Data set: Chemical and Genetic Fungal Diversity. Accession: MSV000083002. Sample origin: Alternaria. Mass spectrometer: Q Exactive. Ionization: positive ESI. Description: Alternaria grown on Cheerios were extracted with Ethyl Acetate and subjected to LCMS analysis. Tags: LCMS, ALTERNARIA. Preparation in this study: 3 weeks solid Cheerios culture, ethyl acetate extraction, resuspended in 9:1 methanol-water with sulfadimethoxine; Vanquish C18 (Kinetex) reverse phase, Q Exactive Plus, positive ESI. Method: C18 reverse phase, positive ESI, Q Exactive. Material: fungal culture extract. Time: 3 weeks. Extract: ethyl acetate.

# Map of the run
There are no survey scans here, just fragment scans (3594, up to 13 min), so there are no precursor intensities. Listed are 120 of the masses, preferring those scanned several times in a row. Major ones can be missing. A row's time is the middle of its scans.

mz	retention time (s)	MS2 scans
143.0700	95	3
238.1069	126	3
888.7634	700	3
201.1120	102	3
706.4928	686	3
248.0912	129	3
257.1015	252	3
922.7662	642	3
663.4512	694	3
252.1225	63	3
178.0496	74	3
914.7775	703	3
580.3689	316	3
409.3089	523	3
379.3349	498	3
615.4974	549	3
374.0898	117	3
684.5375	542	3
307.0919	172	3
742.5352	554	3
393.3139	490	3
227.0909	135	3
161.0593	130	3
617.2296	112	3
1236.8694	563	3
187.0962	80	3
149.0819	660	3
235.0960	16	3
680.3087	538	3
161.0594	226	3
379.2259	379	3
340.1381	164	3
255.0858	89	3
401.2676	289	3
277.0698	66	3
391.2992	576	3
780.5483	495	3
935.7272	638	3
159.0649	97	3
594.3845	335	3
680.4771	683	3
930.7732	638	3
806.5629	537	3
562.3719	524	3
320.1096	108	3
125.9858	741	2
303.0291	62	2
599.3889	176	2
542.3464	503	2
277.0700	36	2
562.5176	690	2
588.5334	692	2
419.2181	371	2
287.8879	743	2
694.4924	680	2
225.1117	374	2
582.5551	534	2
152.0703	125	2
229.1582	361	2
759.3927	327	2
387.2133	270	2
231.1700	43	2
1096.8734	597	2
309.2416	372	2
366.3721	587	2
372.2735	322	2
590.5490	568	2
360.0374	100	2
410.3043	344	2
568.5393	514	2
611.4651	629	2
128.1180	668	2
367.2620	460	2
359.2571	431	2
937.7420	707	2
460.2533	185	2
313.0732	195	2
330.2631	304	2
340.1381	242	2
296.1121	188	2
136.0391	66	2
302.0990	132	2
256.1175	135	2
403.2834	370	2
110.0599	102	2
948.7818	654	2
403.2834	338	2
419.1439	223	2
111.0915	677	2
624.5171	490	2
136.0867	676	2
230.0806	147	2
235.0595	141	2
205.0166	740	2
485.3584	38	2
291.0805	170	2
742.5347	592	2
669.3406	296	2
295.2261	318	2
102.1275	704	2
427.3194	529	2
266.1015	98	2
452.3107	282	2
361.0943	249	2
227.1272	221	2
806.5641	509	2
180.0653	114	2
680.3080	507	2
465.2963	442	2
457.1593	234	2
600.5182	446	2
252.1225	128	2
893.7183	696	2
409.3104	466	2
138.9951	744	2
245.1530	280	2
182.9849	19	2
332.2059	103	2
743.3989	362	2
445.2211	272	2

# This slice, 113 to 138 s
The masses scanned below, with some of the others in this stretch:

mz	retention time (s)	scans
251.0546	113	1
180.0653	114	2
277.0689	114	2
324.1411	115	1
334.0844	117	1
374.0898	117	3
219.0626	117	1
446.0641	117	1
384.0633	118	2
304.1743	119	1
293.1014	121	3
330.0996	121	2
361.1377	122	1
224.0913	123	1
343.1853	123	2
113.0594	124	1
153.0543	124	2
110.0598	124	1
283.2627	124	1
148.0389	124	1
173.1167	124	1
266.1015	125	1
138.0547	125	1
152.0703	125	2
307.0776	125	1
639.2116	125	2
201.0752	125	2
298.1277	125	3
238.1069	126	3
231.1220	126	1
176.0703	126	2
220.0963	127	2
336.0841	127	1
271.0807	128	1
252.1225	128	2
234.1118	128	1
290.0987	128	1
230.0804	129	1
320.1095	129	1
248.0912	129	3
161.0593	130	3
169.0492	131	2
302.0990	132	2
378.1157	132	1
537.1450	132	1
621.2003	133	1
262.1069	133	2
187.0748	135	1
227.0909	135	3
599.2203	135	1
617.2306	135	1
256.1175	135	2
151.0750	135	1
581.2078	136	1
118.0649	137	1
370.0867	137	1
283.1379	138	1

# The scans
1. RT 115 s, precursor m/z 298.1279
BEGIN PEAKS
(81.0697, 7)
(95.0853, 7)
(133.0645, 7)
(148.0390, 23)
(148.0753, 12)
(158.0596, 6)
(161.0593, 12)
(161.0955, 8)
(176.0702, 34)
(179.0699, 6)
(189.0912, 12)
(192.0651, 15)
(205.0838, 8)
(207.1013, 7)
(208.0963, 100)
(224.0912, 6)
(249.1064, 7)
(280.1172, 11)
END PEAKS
Ion formula probably C14H20NO6+. (p = 0.77).
Peaks: 81.0697 C6H9+; 95.0853 C7H11+; 133.0645 C9H9O+; 148.0390 C8H6NO2+; 148.0753 C9H10NO+; 158.0596 C10H8NO+; 161.0593 C10H9O2+; 161.0955 C11H13O+; 176.0702 C10H10NO2+; 179.0699 C10H11O3+; 189.0912 C12H13O2+; 192.0651 C10H10NO3+; 207.1013 C12H15O3+; 208.0963 C11H14NO3+; 224.0912 C11H14NO4+; 280.1172 C14H18NO5+

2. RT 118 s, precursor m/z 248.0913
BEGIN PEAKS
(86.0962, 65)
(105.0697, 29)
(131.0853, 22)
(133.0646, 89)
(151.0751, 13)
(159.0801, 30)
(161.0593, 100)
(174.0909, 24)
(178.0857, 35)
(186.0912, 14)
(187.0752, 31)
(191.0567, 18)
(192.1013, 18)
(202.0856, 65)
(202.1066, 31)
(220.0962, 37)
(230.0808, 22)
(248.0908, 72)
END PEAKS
Ion formula C13H14NO4+; adduct and structure open. (p = 0.98).
Peaks: 105.0697 C8H9+; 131.0853 C10H11+; 133.0646 C9H9O+; 151.0751 C9H11O2+; 159.0801 C11H11O+; 161.0593 C10H9O2+; 174.0909 C11H12NO+; 178.0857 C10H12NO2+; 186.0912 C12H12NO+; 187.0752 C12H11O2+; 191.0567 C10H9NO3+•; 192.1013 C11H14NO2+; 202.0856 C12H12NO2+; 220.0962 C12H14NO3+; 230.0808 C13H12NO3+; 248.0908 C13H14NO4+ precursor

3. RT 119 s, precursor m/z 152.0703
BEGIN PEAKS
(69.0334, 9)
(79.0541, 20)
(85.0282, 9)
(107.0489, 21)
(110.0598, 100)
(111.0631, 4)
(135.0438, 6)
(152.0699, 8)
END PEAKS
Ion formula C8H10NO2+; adduct and structure open. (p = 1.00).
Peaks: 69.0334 C4H5O+; 79.0541 C6H7+; 85.0282 C4H5O2+; 107.0489 C7H7O+; 110.0598 C6H8NO+; 135.0438 C8H7O2+; 152.0699 C8H10NO2+ precursor

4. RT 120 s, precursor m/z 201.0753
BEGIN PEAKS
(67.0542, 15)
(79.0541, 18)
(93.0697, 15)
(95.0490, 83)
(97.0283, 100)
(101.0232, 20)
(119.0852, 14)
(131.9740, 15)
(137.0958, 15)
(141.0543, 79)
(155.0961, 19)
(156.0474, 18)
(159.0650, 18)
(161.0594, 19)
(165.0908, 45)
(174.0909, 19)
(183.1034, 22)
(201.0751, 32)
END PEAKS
Ion formula C9H13O5+; adduct and structure open. (p = 0.93).
Peaks: 67.0542 C5H7+; 79.0541 C6H7+; 93.0697 C7H9+; 95.0490 C6H7O+; 97.0283 C5H5O2+; 101.0232 C4H5O3+; 141.0543 C7H9O3+; 159.0650 C7H11O4+; 201.0751 C9H13O5+ precursor

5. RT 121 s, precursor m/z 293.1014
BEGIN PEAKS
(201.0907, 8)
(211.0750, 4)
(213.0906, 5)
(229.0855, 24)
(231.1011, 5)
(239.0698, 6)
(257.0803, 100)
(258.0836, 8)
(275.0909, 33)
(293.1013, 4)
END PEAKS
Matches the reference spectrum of Altenuene. Formula C15H16O6, ion [M+H]+, structure COc1cc(O)c2c(c1)C1=CC(O)C(O)CC1(C)OC2=O.
Peaks: 201.0907 C13H13O2+; 211.0750 C14H11O2+; 213.0906 C14H13O2+; 229.0855 C14H13O3+; 231.1011 C14H15O3+; 239.0698 C15H11O3+; 257.0803 C15H13O4+; 275.0909 C15H15O5+; 293.1013 C15H17O6+ precursor

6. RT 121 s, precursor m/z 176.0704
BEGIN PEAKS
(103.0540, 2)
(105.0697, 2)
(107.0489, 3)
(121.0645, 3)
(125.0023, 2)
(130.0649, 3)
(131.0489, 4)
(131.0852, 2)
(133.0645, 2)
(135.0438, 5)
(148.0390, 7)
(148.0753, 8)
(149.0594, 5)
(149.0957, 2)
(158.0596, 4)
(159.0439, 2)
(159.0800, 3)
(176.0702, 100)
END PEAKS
Ion formula C10H10NO2+; adduct and structure open. (p = 0.99).
Peaks: 103.0540 C8H7+; 105.0697 C8H9+; 107.0489 C7H7O+; 121.0645 C8H9O+; 130.0649 C9H8N+; 131.0489 C9H7O+; 133.0645 C9H9O+; 135.0438 C8H7O2+; 148.0390 C8H6NO2+; 148.0753 C9H10NO+; 149.0594 C9H9O2+; 158.0596 C10H8NO+; 159.0439 C10H7O2+; 176.0702 C10H10NO2+ precursor

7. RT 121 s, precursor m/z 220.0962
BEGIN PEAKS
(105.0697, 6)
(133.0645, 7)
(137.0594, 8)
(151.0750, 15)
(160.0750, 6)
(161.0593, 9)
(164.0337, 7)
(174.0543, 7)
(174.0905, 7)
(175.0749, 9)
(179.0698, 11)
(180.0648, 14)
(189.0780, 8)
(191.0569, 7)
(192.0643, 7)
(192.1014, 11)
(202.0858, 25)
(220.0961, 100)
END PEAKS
Ion formula C12H14NO3+; adduct and structure open. (p = 0.99).
Peaks: 105.0697 C8H9+; 133.0645 C9H9O+; 137.0594 C8H9O2+; 151.0750 C9H11O2+; 160.0750 C10H10NO+; 161.0593 C10H9O2+; 164.0337 C8H6NO3+; 174.0543 C10H8NO2+; 174.0905 C11H12NO+; 175.0749 C11H11O2+; 179.0698 C10H11O3+; 180.0648 C9H10NO3+; 189.0780 C11H11NO2+•; 191.0569 C10H9NO3+•; 192.0643 C10H10NO3+; 192.1014 C11H14NO2+; 202.0858 C12H12NO2+; 220.0961 C12H14NO3+ precursor

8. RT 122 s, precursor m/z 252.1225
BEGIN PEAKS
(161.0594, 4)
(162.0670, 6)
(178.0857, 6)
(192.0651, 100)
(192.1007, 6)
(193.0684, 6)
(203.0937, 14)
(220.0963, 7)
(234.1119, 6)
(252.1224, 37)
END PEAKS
Ion formula C13H18NO4+; adduct and structure open. (p = 0.99).
Peaks: 161.0594 C10H9O2+; 178.0857 C10H12NO2+; 192.0651 C10H10NO3+; 192.1007 C11H14NO2+; 203.0937 C12H13NO2+•; 220.0963 C12H14NO3+; 234.1119 C13H16NO3+; 252.1224 C13H18NO4+ precursor

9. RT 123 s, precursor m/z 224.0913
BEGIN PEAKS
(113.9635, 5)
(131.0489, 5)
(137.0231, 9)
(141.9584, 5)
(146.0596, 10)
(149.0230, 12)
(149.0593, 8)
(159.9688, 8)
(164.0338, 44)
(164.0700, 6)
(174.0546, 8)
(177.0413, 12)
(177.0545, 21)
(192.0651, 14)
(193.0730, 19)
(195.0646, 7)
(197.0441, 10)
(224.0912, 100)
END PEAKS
Ion formula C11H14NO4+; adduct and structure open. (p = 0.98).
Peaks: 131.0489 C9H7O+; 137.0231 C7H5O3+; 146.0596 C9H8NO+; 149.0230 C8H5O3+; 149.0593 C9H9O2+; 164.0338 C8H6NO3+; 164.0700 C9H10NO2+; 174.0546 C10H8NO2+; 177.0413 C9H7NO3+•; 177.0545 C10H9O3+; 192.0651 C10H10NO3+; 193.0730 C10H11NO3+•; 195.0646 C10H11O4+; 224.0912 C11H14NO4+ precursor

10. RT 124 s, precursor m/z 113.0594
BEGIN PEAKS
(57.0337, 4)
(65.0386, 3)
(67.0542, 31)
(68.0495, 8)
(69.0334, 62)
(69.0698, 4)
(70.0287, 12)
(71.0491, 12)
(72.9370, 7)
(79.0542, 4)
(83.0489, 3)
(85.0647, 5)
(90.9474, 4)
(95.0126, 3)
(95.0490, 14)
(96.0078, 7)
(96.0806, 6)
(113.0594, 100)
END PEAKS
Ion formula C6H9O2+; adduct and structure open. (p = 1.00).
Chance of each structure for C6H10O3 [M+H-H2O]+: (Hydroxyethyl)methacrylate, C=C(C)C(=O)OCCO (0.14); something else (0.86)
Peaks: 57.0337 C3H5O+; 65.0386 C5H5+; 67.0542 C5H7+; 69.0334 C4H5O+; 69.0698 C5H9+; 71.0491 C4H7O+; 83.0489 C5H7O+; 85.0647 C5H9O+; 95.0490 C6H7O+; 113.0594 C6H9O2+ precursor

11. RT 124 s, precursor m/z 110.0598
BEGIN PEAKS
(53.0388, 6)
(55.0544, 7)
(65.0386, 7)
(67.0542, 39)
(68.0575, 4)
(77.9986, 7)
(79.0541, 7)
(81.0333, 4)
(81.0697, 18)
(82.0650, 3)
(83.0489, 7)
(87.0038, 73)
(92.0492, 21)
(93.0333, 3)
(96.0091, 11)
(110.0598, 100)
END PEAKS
Likely formula C6H7NO ([M+H]+, ion C6H8NO+).

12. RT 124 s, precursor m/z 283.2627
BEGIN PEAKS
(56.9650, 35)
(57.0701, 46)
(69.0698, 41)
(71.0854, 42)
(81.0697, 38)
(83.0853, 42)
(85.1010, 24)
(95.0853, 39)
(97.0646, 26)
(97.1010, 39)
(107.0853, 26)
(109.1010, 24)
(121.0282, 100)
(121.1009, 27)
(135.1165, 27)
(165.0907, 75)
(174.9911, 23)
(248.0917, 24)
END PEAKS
Ion formula C18H35O2+; adduct and structure open. (p = 1.00).
Peaks: 57.0701 C4H9+; 69.0698 C5H9+; 71.0854 C5H11+; 81.0697 C6H9+; 83.0853 C6H11+; 85.1010 C6H13+; 95.0853 C7H11+; 97.0646 C6H9O+; 97.1010 C7H13+; 107.0853 C8H11+; 109.1010 C8H13+; 121.1009 C9H13+; 135.1165 C10H15+

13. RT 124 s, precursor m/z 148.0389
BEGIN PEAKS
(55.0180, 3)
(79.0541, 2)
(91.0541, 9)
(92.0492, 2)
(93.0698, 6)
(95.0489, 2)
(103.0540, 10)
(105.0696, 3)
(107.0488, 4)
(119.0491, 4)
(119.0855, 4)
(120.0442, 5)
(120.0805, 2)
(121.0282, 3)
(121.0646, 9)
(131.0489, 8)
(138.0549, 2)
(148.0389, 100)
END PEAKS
Likely formula C8H5NO2 ([M+H]+, ion C8H6NO2+).

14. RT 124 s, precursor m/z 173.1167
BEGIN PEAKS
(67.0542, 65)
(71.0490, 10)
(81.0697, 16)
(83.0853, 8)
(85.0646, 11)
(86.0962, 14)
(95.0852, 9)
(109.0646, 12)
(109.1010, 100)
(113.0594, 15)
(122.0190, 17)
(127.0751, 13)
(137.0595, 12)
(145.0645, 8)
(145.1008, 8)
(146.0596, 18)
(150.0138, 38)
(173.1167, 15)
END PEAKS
Mass differences fit C2H6O to 127.0751, CH2O2 + H2O to 109.1010. Small ions: 127.0751 C7H11O2+, 113.0594 C6H9O2+, 109.1010 C8H13+, 95.0852 C7H11+, 85.0646 C5H9O+, 83.0853 C6H11+, 81.0697 C6H9+, 71.0490 C4H7O+, 67.0542 C5H7+. Formula: undetermined. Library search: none.

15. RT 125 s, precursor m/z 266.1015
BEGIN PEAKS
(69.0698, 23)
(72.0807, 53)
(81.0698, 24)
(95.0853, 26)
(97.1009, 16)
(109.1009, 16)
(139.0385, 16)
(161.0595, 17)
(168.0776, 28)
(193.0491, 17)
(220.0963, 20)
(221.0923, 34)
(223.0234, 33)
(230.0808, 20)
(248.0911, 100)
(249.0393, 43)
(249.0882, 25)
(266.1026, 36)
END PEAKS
Ion formula C13H16NO5+; adduct and structure open. (p = 0.91).
Chance of each structure for C13H15NO5 [M+H]+: CC12C=CC3(O1)C(C(=O)N1CCCOC13)C2C(=O)O (0.07); Pyranterrone F, CCCC=Cc1oc2c(c(=O)c1O)C(=O)NC2CO (0.03); something else (0.90)
Peaks: 69.0698 C5H9+; 72.0807 C4H10N+; 81.0698 C6H9+; 95.0853 C7H11+; 97.1009 C7H13+; 109.1009 C8H13+; 139.0385 C7H7O3+; 161.0595 C10H9O2+; 168.0776 C9H12O3+•; 193.0491 C10H9O4+; 220.0963 C12H14NO3+; 230.0808 C13H12NO3+; 248.0911 C13H14NO4+; 266.1026 C13H16NO5+ precursor

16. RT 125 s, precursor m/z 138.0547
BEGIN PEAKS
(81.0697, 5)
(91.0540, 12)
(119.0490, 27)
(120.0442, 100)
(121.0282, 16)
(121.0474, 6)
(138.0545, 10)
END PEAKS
Ion formula C7H8NO2+; adduct and structure open. (p = 1.00).
Peaks: 120.0442 C7H6NO+; 121.0282 C7H5O2+; 138.0545 C7H8NO2+ precursor

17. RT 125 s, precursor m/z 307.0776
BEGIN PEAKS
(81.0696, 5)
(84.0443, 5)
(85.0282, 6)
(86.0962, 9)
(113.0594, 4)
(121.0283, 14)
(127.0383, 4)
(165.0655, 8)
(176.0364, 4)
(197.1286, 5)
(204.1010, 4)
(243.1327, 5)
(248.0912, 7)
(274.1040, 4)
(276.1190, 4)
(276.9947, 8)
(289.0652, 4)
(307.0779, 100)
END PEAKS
Small ions: 127.0383 C6H7O3+, 113.0594 C6H9O2+, 86.0962 C5H12N+, 85.0282 C4H5O2+, 84.0443 C4H6NO+, 81.0696 C6H9+. Formula: undetermined. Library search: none.

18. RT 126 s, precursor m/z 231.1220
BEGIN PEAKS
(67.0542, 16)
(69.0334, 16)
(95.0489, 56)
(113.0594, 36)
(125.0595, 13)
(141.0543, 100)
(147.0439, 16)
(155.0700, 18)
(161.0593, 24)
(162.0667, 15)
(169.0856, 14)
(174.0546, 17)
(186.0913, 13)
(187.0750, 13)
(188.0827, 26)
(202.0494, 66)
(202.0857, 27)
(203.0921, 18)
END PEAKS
Ion formula probably C11H19O5+. (p = 0.81).
Peaks: 67.0542 C5H7+; 69.0334 C4H5O+; 95.0489 C6H7O+; 113.0594 C6H9O2+; 125.0595 C7H9O2+; 141.0543 C7H9O3+; 147.0439 C9H7O2+; 155.0700 C8H11O3+; 161.0593 C10H9O2+; 162.0667 C10H10O2+•; 169.0856 C9H13O3+

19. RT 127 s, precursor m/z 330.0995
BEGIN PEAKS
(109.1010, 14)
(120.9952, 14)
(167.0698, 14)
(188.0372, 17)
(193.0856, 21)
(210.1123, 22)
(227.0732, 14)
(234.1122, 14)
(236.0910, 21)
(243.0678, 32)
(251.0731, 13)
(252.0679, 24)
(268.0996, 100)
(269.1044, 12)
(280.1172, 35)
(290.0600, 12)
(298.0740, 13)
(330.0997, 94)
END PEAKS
Likely formula C14H19NO6S ([M+H]+, ion C14H20NO6S+). A better scan would help confirm this. (p = 0.85).
Peaks: 109.1010 C8H13+; 120.9952 C3H5O3S+; 167.0698 C9H11O3+; 188.0372 C7H10NO3S+; 193.0856 C11H13O3+; 210.1123 C11H16NO3+; 227.0732 C11H15O3S+; 234.1122 C13H16NO3+; 236.0910 C12H14NO4+; 243.0678 C11H15O4S+; 251.0731 C13H15O3S+; 252.0679 C12H14NO3S+; 268.0996 C13H18NO3S+; 280.1172 C14H18NO5+; 298.0740 C13H16NO5S+; 330.0997 C14H20NO6S+ precursor

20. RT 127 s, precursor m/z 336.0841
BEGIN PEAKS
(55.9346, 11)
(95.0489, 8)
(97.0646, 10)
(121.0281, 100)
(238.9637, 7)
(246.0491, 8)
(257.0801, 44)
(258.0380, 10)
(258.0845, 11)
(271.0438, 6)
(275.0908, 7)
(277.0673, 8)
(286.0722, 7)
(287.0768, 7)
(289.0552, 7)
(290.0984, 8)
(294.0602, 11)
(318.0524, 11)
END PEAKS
Mass differences fit C6H6 to 258.0380. Small ions: 97.0646 C6H9O+, 95.0489 C6H7O+. Formula: undetermined. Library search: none.

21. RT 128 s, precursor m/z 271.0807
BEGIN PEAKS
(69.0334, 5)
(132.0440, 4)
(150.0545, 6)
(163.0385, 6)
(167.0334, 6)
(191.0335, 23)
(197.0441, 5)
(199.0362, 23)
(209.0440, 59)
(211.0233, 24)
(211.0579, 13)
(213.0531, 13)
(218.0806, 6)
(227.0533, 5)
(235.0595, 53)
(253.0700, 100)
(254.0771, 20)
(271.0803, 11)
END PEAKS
Ion formula C12H15O7+; adduct and structure open. (p = 0.98).
Peaks: 69.0334 C4H5O+; 163.0385 C9H7O3+; 167.0334 C8H7O4+; 191.0335 C10H7O4+; 197.0441 C9H9O5+; 209.0440 C10H9O5+; 211.0233 C9H7O6+; 235.0595 C12H11O5+; 253.0700 C12H13O6+; 254.0771 C12H14O6+•; 271.0803 C12H15O7+ precursor

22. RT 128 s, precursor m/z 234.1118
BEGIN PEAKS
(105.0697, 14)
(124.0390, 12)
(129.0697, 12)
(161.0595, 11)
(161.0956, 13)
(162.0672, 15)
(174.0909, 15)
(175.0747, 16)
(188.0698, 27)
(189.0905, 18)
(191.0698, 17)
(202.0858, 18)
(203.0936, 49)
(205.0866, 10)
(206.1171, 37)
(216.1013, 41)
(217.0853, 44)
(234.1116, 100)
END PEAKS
Ion formula C13H16NO3+; adduct and structure open. (p = 0.97).
Peaks: 105.0697 C8H9+; 124.0390 C6H6NO2+; 129.0697 C10H9+; 161.0595 C10H9O2+; 161.0956 C11H13O+; 162.0672 C10H10O2+•; 174.0909 C11H12NO+; 175.0747 C11H11O2+; 188.0698 C11H10NO2+; 189.0905 C12H13O2+; 191.0698 C11H11O3+; 202.0858 C12H12NO2+; 203.0936 C12H13NO2+•; 206.1171 C12H16NO2+; 216.1013 C13H14NO2+; 217.0853 C13H13O3+; 234.1116 C13H16NO3+ precursor

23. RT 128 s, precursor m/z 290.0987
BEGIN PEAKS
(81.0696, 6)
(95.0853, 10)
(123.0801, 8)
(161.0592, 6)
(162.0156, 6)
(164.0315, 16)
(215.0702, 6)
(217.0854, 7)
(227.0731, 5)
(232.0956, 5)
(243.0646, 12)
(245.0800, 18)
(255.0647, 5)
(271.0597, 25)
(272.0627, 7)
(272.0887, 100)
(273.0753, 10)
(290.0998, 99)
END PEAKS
Likely formula C13H17NO5 ([M+Na]+, ion C13H17NNaO5+). (p = 0.96).
Peaks: 81.0696 C6H9+; 95.0853 C7H11+; 123.0801 C8H11O+; 161.0592 C10H9O2+; 162.0156 C6H5NNaO3+; 164.0315 C6H7NNaO3+; 215.0702 C13H11O3+; 217.0854 C13H13O3+; 232.0956 C13H14NO3+; 272.0887 C13H15NNaO4+; 290.0998 C13H17NNaO5+ precursor

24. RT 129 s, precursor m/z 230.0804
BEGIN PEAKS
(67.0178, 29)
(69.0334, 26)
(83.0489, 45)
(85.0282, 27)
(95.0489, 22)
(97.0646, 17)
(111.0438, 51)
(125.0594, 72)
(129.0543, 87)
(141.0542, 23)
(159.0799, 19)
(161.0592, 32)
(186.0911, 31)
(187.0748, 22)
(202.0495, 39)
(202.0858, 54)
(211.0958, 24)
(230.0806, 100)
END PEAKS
Ion formula C13H12NO3+; adduct and structure open. Possibly formed in the source. (p = 1.00).
Peaks: 67.0178 C4H3O+; 69.0334 C4H5O+; 83.0489 C5H7O+; 85.0282 C4H5O2+; 95.0489 C6H7O+; 111.0438 C6H7O2+; 125.0594 C7H9O2+; 141.0542 C7H9O3+; 159.0799 C11H11O+; 161.0592 C10H9O2+; 186.0911 C12H12NO+; 187.0748 C12H11O2+; 202.0495 C11H8NO3+; 202.0858 C12H12NO2+; 230.0806 C13H12NO3+ precursor

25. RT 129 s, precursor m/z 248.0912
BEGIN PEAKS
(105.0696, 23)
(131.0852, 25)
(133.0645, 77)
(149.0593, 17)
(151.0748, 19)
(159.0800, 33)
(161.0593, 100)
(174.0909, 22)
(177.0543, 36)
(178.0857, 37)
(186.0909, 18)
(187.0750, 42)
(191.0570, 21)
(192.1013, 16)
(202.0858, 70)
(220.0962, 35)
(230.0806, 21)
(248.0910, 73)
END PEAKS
Ion formula C13H14NO4+; adduct and structure open. (p = 0.98).
Peaks: 105.0696 C8H9+; 131.0852 C10H11+; 133.0645 C9H9O+; 149.0593 C9H9O2+; 151.0748 C9H11O2+; 159.0800 C11H11O+; 161.0593 C10H9O2+; 174.0909 C11H12NO+; 177.0543 C10H9O3+; 178.0857 C10H12NO2+; 186.0909 C12H12NO+; 187.0750 C12H11O2+; 191.0570 C10H9NO3+•; 192.1013 C11H14NO2+; 202.0858 C12H12NO2+; 220.0962 C12H14NO3+; 230.0806 C13H12NO3+; 248.0910 C13H14NO4+ precursor

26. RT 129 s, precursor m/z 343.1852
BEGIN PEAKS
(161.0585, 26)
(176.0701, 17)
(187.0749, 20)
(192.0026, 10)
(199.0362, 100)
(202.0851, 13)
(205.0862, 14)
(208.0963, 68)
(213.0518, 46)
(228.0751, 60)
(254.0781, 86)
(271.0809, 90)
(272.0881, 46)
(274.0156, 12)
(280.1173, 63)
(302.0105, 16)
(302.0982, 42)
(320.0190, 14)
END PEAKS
Formula: undetermined. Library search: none.

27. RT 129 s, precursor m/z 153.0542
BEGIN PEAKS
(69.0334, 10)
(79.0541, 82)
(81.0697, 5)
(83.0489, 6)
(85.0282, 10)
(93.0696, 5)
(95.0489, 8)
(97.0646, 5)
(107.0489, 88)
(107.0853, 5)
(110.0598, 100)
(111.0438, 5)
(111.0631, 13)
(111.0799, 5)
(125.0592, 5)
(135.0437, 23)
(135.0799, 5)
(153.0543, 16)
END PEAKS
Likely formula C8H8O3 ([M+H]+, ion C8H9O3+). (p = 0.95).
Chance of each structure for C8H8O3 [M+H]+: 6,8a-dihydro-4aH-pyrano[3,2-b]pyran-2-one, O=C1C=CC2OCC=CC2O1 (0.06); CC1OC1C=C1C=CC(=O)O1 (in silico) (0.06); 5-[(E)-4-hydroxybut-2-enylidene]furan-2-one, O=C1C=CC(=CC=CCO)O1 (0.03); something else (0.85)
Peaks: 69.0334 C4H5O+; 79.0541 C6H7+; 81.0697 C6H9+; 83.0489 C5H7O+; 85.0282 C4H5O2+; 95.0489 C6H7O+; 97.0646 C6H9O+; 107.0489 C7H7O+; 111.0438 C6H7O2+; 125.0592 C7H9O2+; 135.0437 C8H7O2+; 153.0543 C8H9O3+ precursor

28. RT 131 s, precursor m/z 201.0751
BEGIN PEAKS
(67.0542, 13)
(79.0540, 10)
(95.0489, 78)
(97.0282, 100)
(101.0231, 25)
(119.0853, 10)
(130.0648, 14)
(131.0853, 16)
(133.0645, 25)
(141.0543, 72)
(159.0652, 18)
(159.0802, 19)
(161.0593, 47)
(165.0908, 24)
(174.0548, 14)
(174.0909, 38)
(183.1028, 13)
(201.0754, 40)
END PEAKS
Ion formula C9H13O5+; adduct and structure open. (p = 0.93).
Peaks: 67.0542 C5H7+; 79.0540 C6H7+; 95.0489 C6H7O+; 97.0282 C5H5O2+; 101.0231 C4H5O3+; 141.0543 C7H9O3+; 159.0652 C7H11O4+; 201.0754 C9H13O5+ precursor

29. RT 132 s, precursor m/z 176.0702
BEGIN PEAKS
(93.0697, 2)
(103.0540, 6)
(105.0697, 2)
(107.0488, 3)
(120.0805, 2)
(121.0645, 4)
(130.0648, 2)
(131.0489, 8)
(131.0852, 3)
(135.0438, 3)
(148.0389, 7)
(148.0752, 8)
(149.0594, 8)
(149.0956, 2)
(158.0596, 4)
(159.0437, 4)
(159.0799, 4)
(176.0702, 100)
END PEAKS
Ion formula C10H10NO2+; adduct and structure open. (p = 0.99).
Peaks: 93.0697 C7H9+; 103.0540 C8H7+; 105.0697 C8H9+; 107.0488 C7H7O+; 120.0805 C8H10N+; 121.0645 C8H9O+; 130.0648 C9H8N+; 131.0489 C9H7O+; 135.0438 C8H7O2+; 148.0389 C8H6NO2+; 148.0752 C9H10NO+; 149.0594 C9H9O2+; 158.0596 C10H8NO+; 159.0437 C10H7O2+; 176.0702 C10H10NO2+ precursor

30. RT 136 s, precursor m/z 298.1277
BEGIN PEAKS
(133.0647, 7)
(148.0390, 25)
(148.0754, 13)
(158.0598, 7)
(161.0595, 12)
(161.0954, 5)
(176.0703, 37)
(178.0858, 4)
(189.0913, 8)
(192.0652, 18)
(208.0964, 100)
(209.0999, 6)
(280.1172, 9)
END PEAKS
Tentatively Triticone E, CCC=C1C=CC(=O)C(O)C12C(=O)N(OC)C(C)(O)C2O (C14H19NO6, [M+H]+). (p = 0.53).
Chance of each structure for C14H19NO6 [M+H]+: Triticone E, CCC=C1C=CC(=O)C(O)C12C(=O)N(OC)C(C)(O)C2O (0.53); something else (0.47)
Peaks: 133.0647 C9H9O+; 148.0390 C8H6NO2+; 148.0754 C9H10NO+; 158.0598 C10H8NO+; 161.0595 C10H9O2+; 161.0954 C11H13O+; 176.0703 C10H10NO2+; 178.0858 C10H12NO2+; 189.0913 C12H13O2+; 192.0652 C10H10NO3+; 208.0964 C11H14NO3+; 280.1172 C14H18NO5+

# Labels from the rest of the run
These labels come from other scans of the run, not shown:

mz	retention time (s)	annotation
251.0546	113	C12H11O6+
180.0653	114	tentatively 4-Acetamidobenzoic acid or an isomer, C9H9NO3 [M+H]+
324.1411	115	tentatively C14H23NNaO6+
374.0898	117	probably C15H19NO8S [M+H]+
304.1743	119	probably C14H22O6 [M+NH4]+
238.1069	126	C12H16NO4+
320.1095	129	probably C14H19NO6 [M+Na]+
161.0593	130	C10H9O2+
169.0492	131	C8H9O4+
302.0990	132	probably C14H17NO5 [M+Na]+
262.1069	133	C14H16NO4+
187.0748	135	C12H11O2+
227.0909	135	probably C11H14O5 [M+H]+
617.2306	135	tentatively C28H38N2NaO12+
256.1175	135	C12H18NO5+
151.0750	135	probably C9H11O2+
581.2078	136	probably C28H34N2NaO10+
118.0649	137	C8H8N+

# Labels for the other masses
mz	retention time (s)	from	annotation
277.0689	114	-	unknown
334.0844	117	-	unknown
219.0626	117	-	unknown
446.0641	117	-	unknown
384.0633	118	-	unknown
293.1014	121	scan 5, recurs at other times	putatively Altenuene, C15H16O6 [M+H]+ (perhaps background, or a peak's tail)
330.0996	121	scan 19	probably C14H19NO6S [M+H]+
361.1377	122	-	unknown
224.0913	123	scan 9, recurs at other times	C11H14NO4+ (perhaps background, or a peak's tail)
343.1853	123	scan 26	unknown
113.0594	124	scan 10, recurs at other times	C6H9O2+ (perhaps background, or a peak's tail)
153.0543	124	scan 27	probably C8H8O3 [M+H]+
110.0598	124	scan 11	probably C6H7NO [M+H]+
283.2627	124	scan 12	C18H35O2+
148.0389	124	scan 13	probably C8H5NO2 [M+H]+
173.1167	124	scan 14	unknown
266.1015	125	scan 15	C13H16NO5+
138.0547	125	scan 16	C7H8NO2+
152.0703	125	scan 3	C8H10NO2+
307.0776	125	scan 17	unknown
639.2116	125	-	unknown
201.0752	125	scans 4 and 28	C9H13O5+
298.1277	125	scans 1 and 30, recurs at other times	tentatively Triticone E, C14H19NO6 [M+H]+ (perhaps background, or a peak's tail)
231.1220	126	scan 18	tentatively C11H19O5+
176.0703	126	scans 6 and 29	C10H10NO2+
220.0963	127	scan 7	C12H14NO3+
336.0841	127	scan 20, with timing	probably [M+K]+ of the molecule that gives 320.1095 (C14H19NO6)
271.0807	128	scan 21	C12H15O7+
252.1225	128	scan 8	C13H18NO4+
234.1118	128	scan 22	C13H16NO3+
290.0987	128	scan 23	probably C13H17NO5 [M+Na]+
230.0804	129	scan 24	C13H12NO3+
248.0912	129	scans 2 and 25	C13H14NO4+
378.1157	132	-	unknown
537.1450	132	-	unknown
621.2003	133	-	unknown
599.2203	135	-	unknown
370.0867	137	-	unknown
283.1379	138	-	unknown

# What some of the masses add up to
- At 129 s, 2 masses probably come from one molecule, C14H19NO6: 320.1095 [M+Na]+ and 336.0841 [M+K]+.